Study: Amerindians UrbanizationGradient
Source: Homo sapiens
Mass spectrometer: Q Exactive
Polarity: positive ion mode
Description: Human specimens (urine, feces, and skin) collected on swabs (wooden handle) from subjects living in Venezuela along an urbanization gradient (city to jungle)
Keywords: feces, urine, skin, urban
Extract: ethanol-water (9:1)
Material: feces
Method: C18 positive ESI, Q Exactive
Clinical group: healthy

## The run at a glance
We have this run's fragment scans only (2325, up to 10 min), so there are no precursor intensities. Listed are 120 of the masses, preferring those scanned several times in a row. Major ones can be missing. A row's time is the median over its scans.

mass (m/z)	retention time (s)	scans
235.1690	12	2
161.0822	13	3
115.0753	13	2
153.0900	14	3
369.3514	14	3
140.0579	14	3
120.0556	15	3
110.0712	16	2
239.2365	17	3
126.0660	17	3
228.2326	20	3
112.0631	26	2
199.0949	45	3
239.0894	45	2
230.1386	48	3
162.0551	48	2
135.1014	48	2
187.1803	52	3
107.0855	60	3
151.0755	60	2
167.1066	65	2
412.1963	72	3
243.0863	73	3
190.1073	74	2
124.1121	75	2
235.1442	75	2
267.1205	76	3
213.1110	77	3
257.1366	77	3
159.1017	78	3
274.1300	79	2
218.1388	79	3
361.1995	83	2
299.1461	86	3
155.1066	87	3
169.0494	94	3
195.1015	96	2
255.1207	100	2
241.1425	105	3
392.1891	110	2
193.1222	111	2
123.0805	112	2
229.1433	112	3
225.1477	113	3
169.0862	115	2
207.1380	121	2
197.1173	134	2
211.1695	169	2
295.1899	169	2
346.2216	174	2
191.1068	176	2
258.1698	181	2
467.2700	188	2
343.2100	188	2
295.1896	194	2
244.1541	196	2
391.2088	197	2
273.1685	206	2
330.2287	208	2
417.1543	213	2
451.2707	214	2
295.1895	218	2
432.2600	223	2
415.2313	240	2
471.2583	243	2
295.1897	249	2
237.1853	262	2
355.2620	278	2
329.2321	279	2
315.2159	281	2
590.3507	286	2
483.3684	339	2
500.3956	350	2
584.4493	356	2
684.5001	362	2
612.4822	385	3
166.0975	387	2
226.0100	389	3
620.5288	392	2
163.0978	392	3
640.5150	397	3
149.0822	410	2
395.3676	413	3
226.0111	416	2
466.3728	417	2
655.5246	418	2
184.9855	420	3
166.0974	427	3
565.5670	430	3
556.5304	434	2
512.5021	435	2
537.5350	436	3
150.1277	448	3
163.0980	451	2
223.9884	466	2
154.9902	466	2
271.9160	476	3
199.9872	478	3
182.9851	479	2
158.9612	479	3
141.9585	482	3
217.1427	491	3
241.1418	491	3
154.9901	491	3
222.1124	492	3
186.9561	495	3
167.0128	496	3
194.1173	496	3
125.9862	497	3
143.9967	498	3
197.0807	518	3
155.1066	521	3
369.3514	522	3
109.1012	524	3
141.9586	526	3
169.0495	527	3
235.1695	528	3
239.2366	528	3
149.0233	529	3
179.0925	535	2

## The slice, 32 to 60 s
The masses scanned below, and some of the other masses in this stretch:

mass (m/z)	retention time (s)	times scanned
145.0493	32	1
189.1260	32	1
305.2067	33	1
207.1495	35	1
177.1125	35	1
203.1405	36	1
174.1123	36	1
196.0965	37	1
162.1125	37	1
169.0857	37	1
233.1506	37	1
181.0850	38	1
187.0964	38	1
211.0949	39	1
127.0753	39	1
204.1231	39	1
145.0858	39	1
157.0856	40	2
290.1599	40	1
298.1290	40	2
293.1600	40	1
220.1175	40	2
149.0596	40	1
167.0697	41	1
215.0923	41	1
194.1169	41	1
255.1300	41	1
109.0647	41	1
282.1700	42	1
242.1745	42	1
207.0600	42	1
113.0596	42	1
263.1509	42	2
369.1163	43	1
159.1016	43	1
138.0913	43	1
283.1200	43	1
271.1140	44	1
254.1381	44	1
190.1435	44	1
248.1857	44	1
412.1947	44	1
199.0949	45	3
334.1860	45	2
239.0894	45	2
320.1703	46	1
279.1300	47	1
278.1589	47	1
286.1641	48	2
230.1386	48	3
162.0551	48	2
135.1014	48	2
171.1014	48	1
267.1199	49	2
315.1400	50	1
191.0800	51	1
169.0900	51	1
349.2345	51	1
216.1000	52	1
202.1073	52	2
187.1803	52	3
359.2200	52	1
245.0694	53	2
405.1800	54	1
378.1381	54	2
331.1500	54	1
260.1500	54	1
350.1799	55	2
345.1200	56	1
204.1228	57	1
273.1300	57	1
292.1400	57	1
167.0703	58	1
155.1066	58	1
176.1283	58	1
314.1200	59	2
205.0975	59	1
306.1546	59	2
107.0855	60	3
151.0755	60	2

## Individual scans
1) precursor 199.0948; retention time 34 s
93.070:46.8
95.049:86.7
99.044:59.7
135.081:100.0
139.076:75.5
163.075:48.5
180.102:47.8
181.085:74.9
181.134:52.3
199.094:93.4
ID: Losses from the precursor: H2O to 181.085. Fragments with one fitting formula: 93.070 C7H9+.

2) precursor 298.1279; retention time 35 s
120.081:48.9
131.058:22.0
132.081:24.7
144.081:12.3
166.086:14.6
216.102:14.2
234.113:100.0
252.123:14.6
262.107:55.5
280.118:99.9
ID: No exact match. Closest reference: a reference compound, O=CC(NC(Cc1ccccc1)C(=O)O)C(O)C(O)C(O)CO ([M+H]+ 328.1391), shifted by -30.0106 (-CH2O). Formula C14H19NO6, [M+H]+. The formula is firmer than the structure.
Peak assignments:
280.118 = C14H18NO5+
262.107 = C14H16NO4+
252.123 = C13H18NO4+
234.113 = C13H16NO3+
216.102 = C13H14NO2+
166.086 = C9H12NO2+
144.081 = C10H10N+
132.081 = C9H10N+
120.081 = C8H10N+

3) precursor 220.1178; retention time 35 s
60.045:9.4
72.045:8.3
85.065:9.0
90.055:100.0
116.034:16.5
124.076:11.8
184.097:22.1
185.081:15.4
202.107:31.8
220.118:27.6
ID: The ion is C9H18NO5+. Estimated probability 1.00.
Peak assignments:
220.118 = C9H18NO5+ (precursor)
202.107 = C9H16NO4+
185.081 = C9H13O4+
184.097 = C9H14NO3+
124.076 = C7H10NO+
116.034 = C4H6NO3+
90.055 = C3H8NO2+
85.065 = C5H9O+
72.045 = C3H6NO+
60.045 = C2H6NO+

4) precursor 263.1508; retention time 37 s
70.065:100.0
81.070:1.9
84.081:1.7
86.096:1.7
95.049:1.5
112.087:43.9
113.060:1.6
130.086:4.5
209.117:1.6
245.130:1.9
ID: Candidate ion formulas, none certain: C13H19N4O2+ 0.09. Fragments with one fitting formula: 112.087 C5H10N3+, 70.065 C4H8N+. Commonly read as 70.065 (proline immonium), though other structures fit.

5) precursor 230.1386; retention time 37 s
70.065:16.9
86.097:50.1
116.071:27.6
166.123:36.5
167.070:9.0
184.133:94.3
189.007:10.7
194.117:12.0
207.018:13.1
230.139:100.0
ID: Likely formula C11H19NO4 ([M+H]+, ion C11H20NO4+). Estimated probability 0.92.
Structure candidates for C11H19NO4 [M+H]+, most likely first:
48% 1-(5-carboxypentyl)pyrrolidine-2-carboxylic acid, O=C(O)CCCCCN1CCCC1C(=O)O
4% CC(C)CC(C(=O)O)N1CCCC1C(=O)O
48% something else
Peak assignments:
230.139 = C11H20NO4+ (precursor)
194.117 = C11H16NO2+
184.133 = C10H18NO2+
167.070 = C9H11O3+
166.123 = C10H16NO+
116.071 = C5H10NO2+
86.097 = C5H12N+
70.065 = C4H8N+

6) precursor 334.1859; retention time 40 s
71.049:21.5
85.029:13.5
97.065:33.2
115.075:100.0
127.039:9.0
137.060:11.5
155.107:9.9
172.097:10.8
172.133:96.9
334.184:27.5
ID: Best ion formula, uncertain: C15H28NO7+. Estimated probability 0.65.
Peak assignments:
334.184 = C15H28NO7+ (precursor)
172.133 = C9H18NO2+
172.097 = C8H14NO3+
155.107 = C9H15O2+
137.060 = C8H9O2+
127.039 = C6H7O3+
115.075 = C6H11O2+
97.065 = C6H9O+
85.029 = C4H5O2+
71.049 = C4H7O+

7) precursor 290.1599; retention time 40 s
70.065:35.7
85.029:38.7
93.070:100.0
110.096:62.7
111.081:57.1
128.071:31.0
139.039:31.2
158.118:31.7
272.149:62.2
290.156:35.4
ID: The ion is C13H24NO6+. Estimated probability 0.99.
Peak assignments:
272.149 = C13H22NO5+
158.118 = C8H16NO2+
139.039 = C7H7O3+
128.071 = C6H10NO2+
111.081 = C7H11O+
110.096 = C7H12N+
93.070 = C7H9+
85.029 = C4H5O2+
70.065 = C4H8N+

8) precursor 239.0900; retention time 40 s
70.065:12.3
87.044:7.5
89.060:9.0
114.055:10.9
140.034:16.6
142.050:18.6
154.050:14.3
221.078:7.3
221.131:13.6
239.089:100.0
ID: Candidate ion formulas, none certain: C6H16N4O4P+ 0.42. Fragments with one fitting formula: 114.055 C5H8NO2+, 89.060 C4H9O2+, 87.044 C4H7O2+, 70.065 C4H8N+. Commonly read as 89.060 (polyethylene glycol unit), 70.065 (proline immonium), though other structures fit.

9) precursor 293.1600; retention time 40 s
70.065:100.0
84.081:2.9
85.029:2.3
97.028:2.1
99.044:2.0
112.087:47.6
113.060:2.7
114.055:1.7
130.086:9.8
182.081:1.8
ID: Candidate ion formulas, none certain: C14H21N4O3+ 0.17. Fragments with one fitting formula: 112.087 C5H10N3+, 70.065 C4H8N+. Commonly read as 70.065 (proline immonium), though other structures fit.

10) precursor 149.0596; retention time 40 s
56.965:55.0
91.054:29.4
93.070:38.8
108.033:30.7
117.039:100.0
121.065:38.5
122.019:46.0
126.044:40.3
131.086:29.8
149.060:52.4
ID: Best ion formula, uncertain: C9H9O2+.

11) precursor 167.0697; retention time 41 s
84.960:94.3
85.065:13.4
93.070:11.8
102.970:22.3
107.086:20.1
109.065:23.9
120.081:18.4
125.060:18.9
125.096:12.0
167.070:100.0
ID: Losses from the precursor: C2H2O to 125.060, C2H2O3 to 93.070. Fragments with one fitting formula: 107.086 C8H11+, 93.070 C7H9+, 85.065 C5H9O+.

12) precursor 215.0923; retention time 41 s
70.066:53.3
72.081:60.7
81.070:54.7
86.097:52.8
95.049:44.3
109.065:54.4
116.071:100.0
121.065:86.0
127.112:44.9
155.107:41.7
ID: Fragments with one fitting formula: 155.107 C9H15O2+, 95.049 C6H7O+, 81.070 C6H9+, 72.081 C4H10N+, 70.066 C4H8N+. Commonly read as 70.066 (proline immonium), though other structures fit.

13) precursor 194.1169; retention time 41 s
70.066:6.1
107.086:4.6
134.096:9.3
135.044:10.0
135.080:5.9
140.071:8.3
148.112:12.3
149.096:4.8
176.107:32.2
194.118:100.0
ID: The ion is C11H16NO2+. Estimated probability 0.99.
Peak assignments:
194.118 = C11H16NO2+ (precursor)
176.107 = C11H14NO+
148.112 = C10H14N+
140.071 = C7H10NO2+
135.044 = C8H7O2+
134.096 = C9H12N+
107.086 = C8H11+
70.066 = C4H8N+

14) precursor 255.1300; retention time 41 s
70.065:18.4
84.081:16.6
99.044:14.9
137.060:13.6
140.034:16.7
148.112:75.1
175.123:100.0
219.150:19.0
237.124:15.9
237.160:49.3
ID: Fragments with one fitting formula: 84.081 C5H10N+, 70.065 C4H8N+. Commonly read as 84.081 (lysine or pipecolate immonium), 70.065 (proline immonium), though other structures fit.

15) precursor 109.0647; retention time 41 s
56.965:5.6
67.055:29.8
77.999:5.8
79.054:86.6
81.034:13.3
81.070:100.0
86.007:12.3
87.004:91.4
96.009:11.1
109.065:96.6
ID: Likely formula C7H8O ([M+H]+, ion C7H9O+). Estimated probability 0.95.
Structure candidates for C7H8O [M+H]+, most likely first:
6% 2-Allylfuran, C=CCc1ccco1
4% 3-prop-2-enylfuran, C=CCc1ccoc1
90% something else
Peak assignments:
109.065 = C7H9O+ (precursor)
81.070 = C6H9+
81.034 = C5H5O+
79.054 = C6H7+
67.055 = C5H7+

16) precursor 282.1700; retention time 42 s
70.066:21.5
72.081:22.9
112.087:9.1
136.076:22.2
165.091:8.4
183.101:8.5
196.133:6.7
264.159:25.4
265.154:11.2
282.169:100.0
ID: Likely formula C15H23NO4 ([M+H]+, ion C15H24NO4+). Estimated probability 0.79.
Peak assignments:
282.169 = C15H24NO4+ (precursor)
264.159 = C15H22NO3+
196.133 = C11H18NO2+
183.101 = C10H15O3+
165.091 = C10H13O2+
136.076 = C8H10NO+
72.081 = C4H10N+
70.066 = C4H8N+

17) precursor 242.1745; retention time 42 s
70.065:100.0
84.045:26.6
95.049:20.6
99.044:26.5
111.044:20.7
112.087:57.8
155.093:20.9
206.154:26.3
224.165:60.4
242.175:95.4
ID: Best ion formula, uncertain: C13H24NO3+. Another ion of the same compound would help confirm this. Estimated probability 0.70.
Peak assignments:
242.175 = C13H24NO3+ (precursor)
224.165 = C13H22NO2+
206.154 = C13H20NO+
111.044 = C6H7O2+
99.044 = C5H7O2+
95.049 = C6H7O+
84.045 = C4H6NO+
70.065 = C4H8N+

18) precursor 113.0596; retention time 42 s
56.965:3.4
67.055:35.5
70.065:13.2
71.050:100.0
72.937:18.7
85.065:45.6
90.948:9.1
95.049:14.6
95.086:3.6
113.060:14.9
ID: Losses from the precursor: H2O to 95.049, CO to 85.065, C2H2O to 71.050, CH2O2 to 67.055. Fragments with one fitting formula: 85.065 C5H9O+, 71.050 C4H7O+, 67.055 C5H7+.

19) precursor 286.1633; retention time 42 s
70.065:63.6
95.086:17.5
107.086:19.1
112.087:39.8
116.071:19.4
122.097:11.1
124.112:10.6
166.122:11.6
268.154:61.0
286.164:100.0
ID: Losses from the precursor: H2O to 268.154. Fragments with one fitting formula: 124.112 C8H14N+, 122.097 C8H12N+, 116.071 C5H10NO2+, 112.087 C5H10N3+, 107.086 C8H11+, 95.086 C7H11+, 70.065 C4H8N+. Commonly read as 70.065 (proline immonium), though other structures fit.

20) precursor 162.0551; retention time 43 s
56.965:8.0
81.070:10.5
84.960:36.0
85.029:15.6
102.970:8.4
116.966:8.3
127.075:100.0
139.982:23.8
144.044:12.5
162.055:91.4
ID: Best ion formula, uncertain: C9H8NO2+. Possibly formed in the source. Some main peaks are unassigned, so the spectrum may be mixed.

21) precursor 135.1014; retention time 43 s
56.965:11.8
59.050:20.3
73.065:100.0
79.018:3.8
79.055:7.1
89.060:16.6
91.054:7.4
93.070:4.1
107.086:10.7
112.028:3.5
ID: Likely formula C6H14O3 ([M+H]+, ion C6H15O3+). This scan alone may not settle the call. Estimated probability 0.91.
Structure candidates for C6H14O3 [M+H]+, most likely first:
47% 2-(2-Ethoxyethoxy)ethanol, CCOCCOCCO
3% 2-(1-ethoxyethoxy)ethanol, CCOC(C)OCCO
50% something else
Peak assignments:
89.060 = C4H9O2+
73.065 = C4H9O+
59.050 = C3H7O+

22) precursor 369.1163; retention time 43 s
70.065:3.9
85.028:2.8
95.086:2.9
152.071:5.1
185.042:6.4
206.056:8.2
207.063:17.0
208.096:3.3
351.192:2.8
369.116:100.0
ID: Losses from the precursor: C6H10O5 to 207.063. Fragments with one fitting formula: 152.071 C8H10NO2+, 95.086 C7H11+, 85.028 C4H5O2+, 70.065 C4H8N+. Commonly read as 70.065 (proline immonium), though other structures fit.

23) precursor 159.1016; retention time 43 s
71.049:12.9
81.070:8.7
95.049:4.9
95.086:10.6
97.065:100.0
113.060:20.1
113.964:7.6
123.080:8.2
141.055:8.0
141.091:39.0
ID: Likely formula C8H14O3 ([M+H]+, ion C8H15O3+). Estimated probability 0.86.
Structure candidates for C8H14O3 [M+H]+, most likely first:
10% 7-keto-n-caprylic acid, CC(=O)CCCCCC(=O)O
6% 3-(oxan-3-yl)propanoic acid, O=C(O)CCC1CCCOC1
4% 2-(2,5-dimethyloxolan-3-yl)acetic acid, CC1CC(CC(=O)O)C(C)O1
80% something else
Peak assignments:
141.091 = C8H13O2+
113.060 = C6H9O2+
97.065 = C6H9O+
95.086 = C7H11+
95.049 = C6H7O+
81.070 = C6H9+
71.049 = C4H7O+

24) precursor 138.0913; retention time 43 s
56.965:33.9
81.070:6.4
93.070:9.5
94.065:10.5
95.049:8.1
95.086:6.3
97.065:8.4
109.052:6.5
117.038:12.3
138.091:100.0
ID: Likely formula C8H11NO ([M+H]+, ion C8H12NO+). Estimated probability 0.75.
Peak assignments:
138.091 = C8H12NO+ (precursor)
109.052 = C6H7NO+•
97.065 = C6H9O+
95.086 = C7H11+
95.049 = C6H7O+
94.065 = C6H8N+
93.070 = C7H9+
81.070 = C6H9+

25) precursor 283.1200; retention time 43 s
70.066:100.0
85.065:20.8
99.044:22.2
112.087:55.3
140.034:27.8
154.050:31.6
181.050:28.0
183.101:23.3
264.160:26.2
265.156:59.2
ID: Fragments with one fitting formula: 112.087 C5H10N3+, 99.044 C5H7O2+, 85.065 C5H9O+, 70.066 C4H8N+. Commonly read as 70.066 (proline immonium), though other structures fit.

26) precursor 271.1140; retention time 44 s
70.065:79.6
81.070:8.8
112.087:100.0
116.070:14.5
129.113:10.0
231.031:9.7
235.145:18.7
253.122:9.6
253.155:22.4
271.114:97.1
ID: Fragments with one fitting formula: 129.113 C5H13N4+, 112.087 C5H10N3+, 81.070 C6H9+, 70.065 C4H8N+. Commonly read as 70.065 (proline immonium), though other structures fit.

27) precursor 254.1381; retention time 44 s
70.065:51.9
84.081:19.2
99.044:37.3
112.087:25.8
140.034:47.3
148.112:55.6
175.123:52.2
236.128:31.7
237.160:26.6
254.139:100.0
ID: Best ion formula, uncertain: C13H20NO4+. Estimated probability 0.59.
Peak assignments:
254.139 = C13H20NO4+ (precursor)
236.128 = C13H18NO3+
148.112 = C10H14N+
140.034 = C6H6NO3+
99.044 = C5H7O2+
84.081 = C5H10N+
70.065 = C4H8N+

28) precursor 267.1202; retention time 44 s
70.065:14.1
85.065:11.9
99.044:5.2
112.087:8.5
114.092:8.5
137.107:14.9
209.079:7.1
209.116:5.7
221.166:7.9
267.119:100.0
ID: Candidate ion formulas, none certain: C10H15N6O3+ 0.16. Fragments with one fitting formula: 137.107 C8H13N2+, 114.092 C6H12NO+, 112.087 C5H10N3+, 85.065 C5H9O+, 70.065 C4H8N+. Commonly read as 70.065 (proline immonium), though other structures fit.

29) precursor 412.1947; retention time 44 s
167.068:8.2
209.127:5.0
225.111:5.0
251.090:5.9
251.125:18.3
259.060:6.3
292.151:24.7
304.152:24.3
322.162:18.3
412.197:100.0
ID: Best ion formula, uncertain: C20H30NO8+. Estimated probability 0.51.

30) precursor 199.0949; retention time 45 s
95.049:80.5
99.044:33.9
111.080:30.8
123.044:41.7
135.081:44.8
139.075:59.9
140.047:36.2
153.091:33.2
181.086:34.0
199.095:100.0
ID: Fragments with one fitting formula: 99.044 C5H7O2+, 95.049 C6H7O+.

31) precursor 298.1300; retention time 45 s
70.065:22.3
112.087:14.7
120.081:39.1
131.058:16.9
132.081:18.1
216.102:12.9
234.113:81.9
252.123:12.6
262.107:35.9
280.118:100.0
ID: Likely formula C14H19NO6 ([M+H]+, ion C14H20NO6+). Estimated probability 0.95.
Structure candidates for C14H19NO6 [M+H]+, most likely first:
24% O=C(O)C(Cc1ccccc1)NCC1(O)OCC(O)C1O
19% O=C(O)C(Cc1ccccc1)NCC(=O)C(O)C(O)CO
57% something else
Peak assignments:
280.118 = C14H18NO5+
262.107 = C14H16NO4+
252.123 = C13H18NO4+
234.113 = C13H16NO3+
216.102 = C13H14NO2+
132.081 = C9H10N+
120.081 = C8H10N+
70.065 = C4H8N+

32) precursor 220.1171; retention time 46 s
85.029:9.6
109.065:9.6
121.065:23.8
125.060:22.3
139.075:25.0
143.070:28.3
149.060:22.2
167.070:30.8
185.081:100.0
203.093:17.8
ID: Likely formula C9H14O5 ([M+NH4]+, ion C9H18NO5+). Estimated probability 0.98.
Structure candidates for C9H14O5 [M+NH4]+, most likely first:
4% 3-hydroxy-4-(6-oxooxan-2-yl)butanoic acid, O=C(O)CC(O)CC1CCCC(=O)O1
4% 4-oxononanedioic acid, O=C(O)CCCCC(=O)CCC(=O)O
3% O=C(O)CCC1CCC(CC(=O)O)O1 (in silico)
89% something else
Peak assignments:
185.081 = C9H13O4+
167.070 = C9H11O3+
149.060 = C9H9O2+
143.070 = C7H11O3+
139.075 = C8H11O2+
125.060 = C7H9O2+
121.065 = C8H9O+
109.065 = C7H9O+
85.029 = C4H5O2+

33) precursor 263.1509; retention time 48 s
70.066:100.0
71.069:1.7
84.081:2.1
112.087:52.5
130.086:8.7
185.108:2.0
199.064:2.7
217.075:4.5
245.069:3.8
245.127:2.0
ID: Fragments with one fitting formula: 130.086 C6H12NO2+, 112.087 C5H10N3+, 70.066 C4H8N+. Commonly read as 70.066 (proline immonium), though other structures fit.

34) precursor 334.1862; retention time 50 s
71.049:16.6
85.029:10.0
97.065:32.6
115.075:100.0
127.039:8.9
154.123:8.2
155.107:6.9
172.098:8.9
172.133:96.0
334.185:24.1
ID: Best ion formula, uncertain: C15H28NO7+. Estimated probability 0.65.
Peak assignments:
334.185 = C15H28NO7+ (precursor)
172.133 = C9H18NO2+
172.098 = C8H14NO3+
155.107 = C9H15O2+
154.123 = C9H16NO+
127.039 = C6H7O3+
115.075 = C6H11O2+
97.065 = C6H9O+
85.029 = C4H5O2+
71.049 = C4H7O+

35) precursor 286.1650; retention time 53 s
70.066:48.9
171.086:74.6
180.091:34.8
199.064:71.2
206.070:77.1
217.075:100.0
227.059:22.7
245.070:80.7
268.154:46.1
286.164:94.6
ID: Fragments with one fitting formula: 70.066 C4H8N+. Commonly read as 70.066 (proline immonium), though other structures fit.

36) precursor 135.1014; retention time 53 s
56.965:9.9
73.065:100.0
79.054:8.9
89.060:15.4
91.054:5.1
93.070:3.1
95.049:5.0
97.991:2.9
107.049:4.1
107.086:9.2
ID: Likely formula C6H14O3 ([M+H]+, ion C6H15O3+). This scan alone may not settle the call. Estimated probability 0.91.
Structure candidates for C6H14O3 [M+H]+, most likely first:
47% 2-(2-Ethoxyethoxy)ethanol, CCOCCOCCO
3% 2-(1-ethoxyethoxy)ethanol, CCOC(C)OCCO
50% something else
Peak assignments:
89.060 = C4H9O2+
73.065 = C4H9O+

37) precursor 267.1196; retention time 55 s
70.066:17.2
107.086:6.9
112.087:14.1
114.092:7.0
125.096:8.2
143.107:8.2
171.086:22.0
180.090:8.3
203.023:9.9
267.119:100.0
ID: Fragments with one fitting formula: 143.107 C8H15O2+, 112.087 C5H10N3+, 107.086 C8H11+, 70.066 C4H8N+. Commonly read as 70.066 (proline immonium), though other structures fit.

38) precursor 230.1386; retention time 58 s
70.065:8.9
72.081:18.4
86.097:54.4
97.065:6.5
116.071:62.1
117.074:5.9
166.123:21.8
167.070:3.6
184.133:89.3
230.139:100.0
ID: Likely formula C11H19NO4 ([M+H]+, ion C11H20NO4+). Estimated probability 0.96. Likely class: Carboxylic acids and derivatives.
Peak assignments:
230.139 = C11H20NO4+ (precursor)
184.133 = C10H18NO2+
166.123 = C10H16NO+
116.071 = C5H10NO2+
97.065 = C6H9O+
86.097 = C5H12N+
72.081 = C4H10N+
70.065 = C4H8N+

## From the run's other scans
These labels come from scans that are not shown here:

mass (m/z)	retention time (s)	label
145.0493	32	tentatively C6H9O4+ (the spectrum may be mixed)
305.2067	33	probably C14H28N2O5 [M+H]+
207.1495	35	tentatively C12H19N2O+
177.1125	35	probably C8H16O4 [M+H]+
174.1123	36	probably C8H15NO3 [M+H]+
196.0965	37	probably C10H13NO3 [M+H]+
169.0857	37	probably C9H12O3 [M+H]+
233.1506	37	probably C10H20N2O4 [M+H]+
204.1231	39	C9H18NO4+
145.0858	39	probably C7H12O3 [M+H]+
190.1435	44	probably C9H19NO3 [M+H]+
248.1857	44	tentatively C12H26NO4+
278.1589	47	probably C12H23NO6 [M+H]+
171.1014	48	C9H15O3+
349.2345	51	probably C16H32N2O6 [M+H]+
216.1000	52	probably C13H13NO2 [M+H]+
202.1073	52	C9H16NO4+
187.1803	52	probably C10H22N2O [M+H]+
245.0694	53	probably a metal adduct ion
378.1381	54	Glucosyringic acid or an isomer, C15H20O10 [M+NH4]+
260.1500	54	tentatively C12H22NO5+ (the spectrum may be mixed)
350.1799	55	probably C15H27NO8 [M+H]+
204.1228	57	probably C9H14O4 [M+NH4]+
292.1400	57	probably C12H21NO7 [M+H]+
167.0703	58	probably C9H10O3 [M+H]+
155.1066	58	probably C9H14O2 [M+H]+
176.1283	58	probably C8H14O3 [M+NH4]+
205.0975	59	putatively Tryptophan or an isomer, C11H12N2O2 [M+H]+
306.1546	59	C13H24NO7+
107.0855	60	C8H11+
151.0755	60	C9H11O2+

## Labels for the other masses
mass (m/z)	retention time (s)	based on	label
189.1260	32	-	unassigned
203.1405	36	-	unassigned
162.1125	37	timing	probably [M+NH4]+ of the molecule that gives 145.0858 (C7H12O3)
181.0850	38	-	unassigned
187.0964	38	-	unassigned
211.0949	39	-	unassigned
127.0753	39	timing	probably [M+H-H2O]+ of the molecule that gives 145.0858 (C7H12O3)
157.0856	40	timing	probably [M+H-NH3]+ of the molecule that gives 174.1123 (C8H15NO3)
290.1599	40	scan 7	C13H24NO6+
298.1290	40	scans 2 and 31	probably C14H19NO6 [M+H]+
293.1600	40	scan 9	unassigned
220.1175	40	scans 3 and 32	probably C9H14O5 [M+NH4]+
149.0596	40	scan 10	tentatively C9H9O2+
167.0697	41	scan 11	unassigned
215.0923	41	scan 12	unassigned
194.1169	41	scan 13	C11H16NO2+
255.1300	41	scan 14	unassigned
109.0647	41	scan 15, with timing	probably [M+H-2H2O]+ of the molecule that gives 145.0858 (C7H12O3)
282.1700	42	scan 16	probably C15H23NO4 [M+H]+
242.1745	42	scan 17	tentatively C13H24NO3+
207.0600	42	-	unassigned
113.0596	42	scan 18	unassigned
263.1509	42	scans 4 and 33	unassigned
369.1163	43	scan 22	unassigned
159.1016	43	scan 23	probably C8H14O3 [M+H]+
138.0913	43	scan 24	probably C8H11NO [M+H]+
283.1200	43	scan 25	unassigned
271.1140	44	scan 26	unassigned
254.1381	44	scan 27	tentatively C13H20NO4+
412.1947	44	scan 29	tentatively C20H30NO8+
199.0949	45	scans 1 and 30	unassigned
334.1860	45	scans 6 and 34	tentatively C15H28NO7+
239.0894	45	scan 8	unassigned
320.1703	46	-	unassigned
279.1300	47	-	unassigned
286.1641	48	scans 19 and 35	unassigned
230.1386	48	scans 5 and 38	probably C11H19NO4 [M+H]+
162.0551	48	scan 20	tentatively C9H8NO2+ (the spectrum may be mixed)
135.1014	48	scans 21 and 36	probably C6H14O3 [M+H]+
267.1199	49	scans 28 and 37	unassigned
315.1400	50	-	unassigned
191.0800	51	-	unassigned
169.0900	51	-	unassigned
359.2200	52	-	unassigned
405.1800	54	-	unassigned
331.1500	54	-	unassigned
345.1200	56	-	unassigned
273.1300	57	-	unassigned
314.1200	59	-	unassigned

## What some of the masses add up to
- At 36 s, 2 masses probably come from one molecule, C8H15NO3: 174.1123 [M+H]+ and 157.0856 [M+H-NH3]+.
- At 39 s, 4 masses probably come from one molecule, C7H12O3: 145.0858 [M+H]+, 162.1125 [M+NH4]+, 127.0753 [M+H-H2O]+ and 109.0647 [M+H-2H2O]+.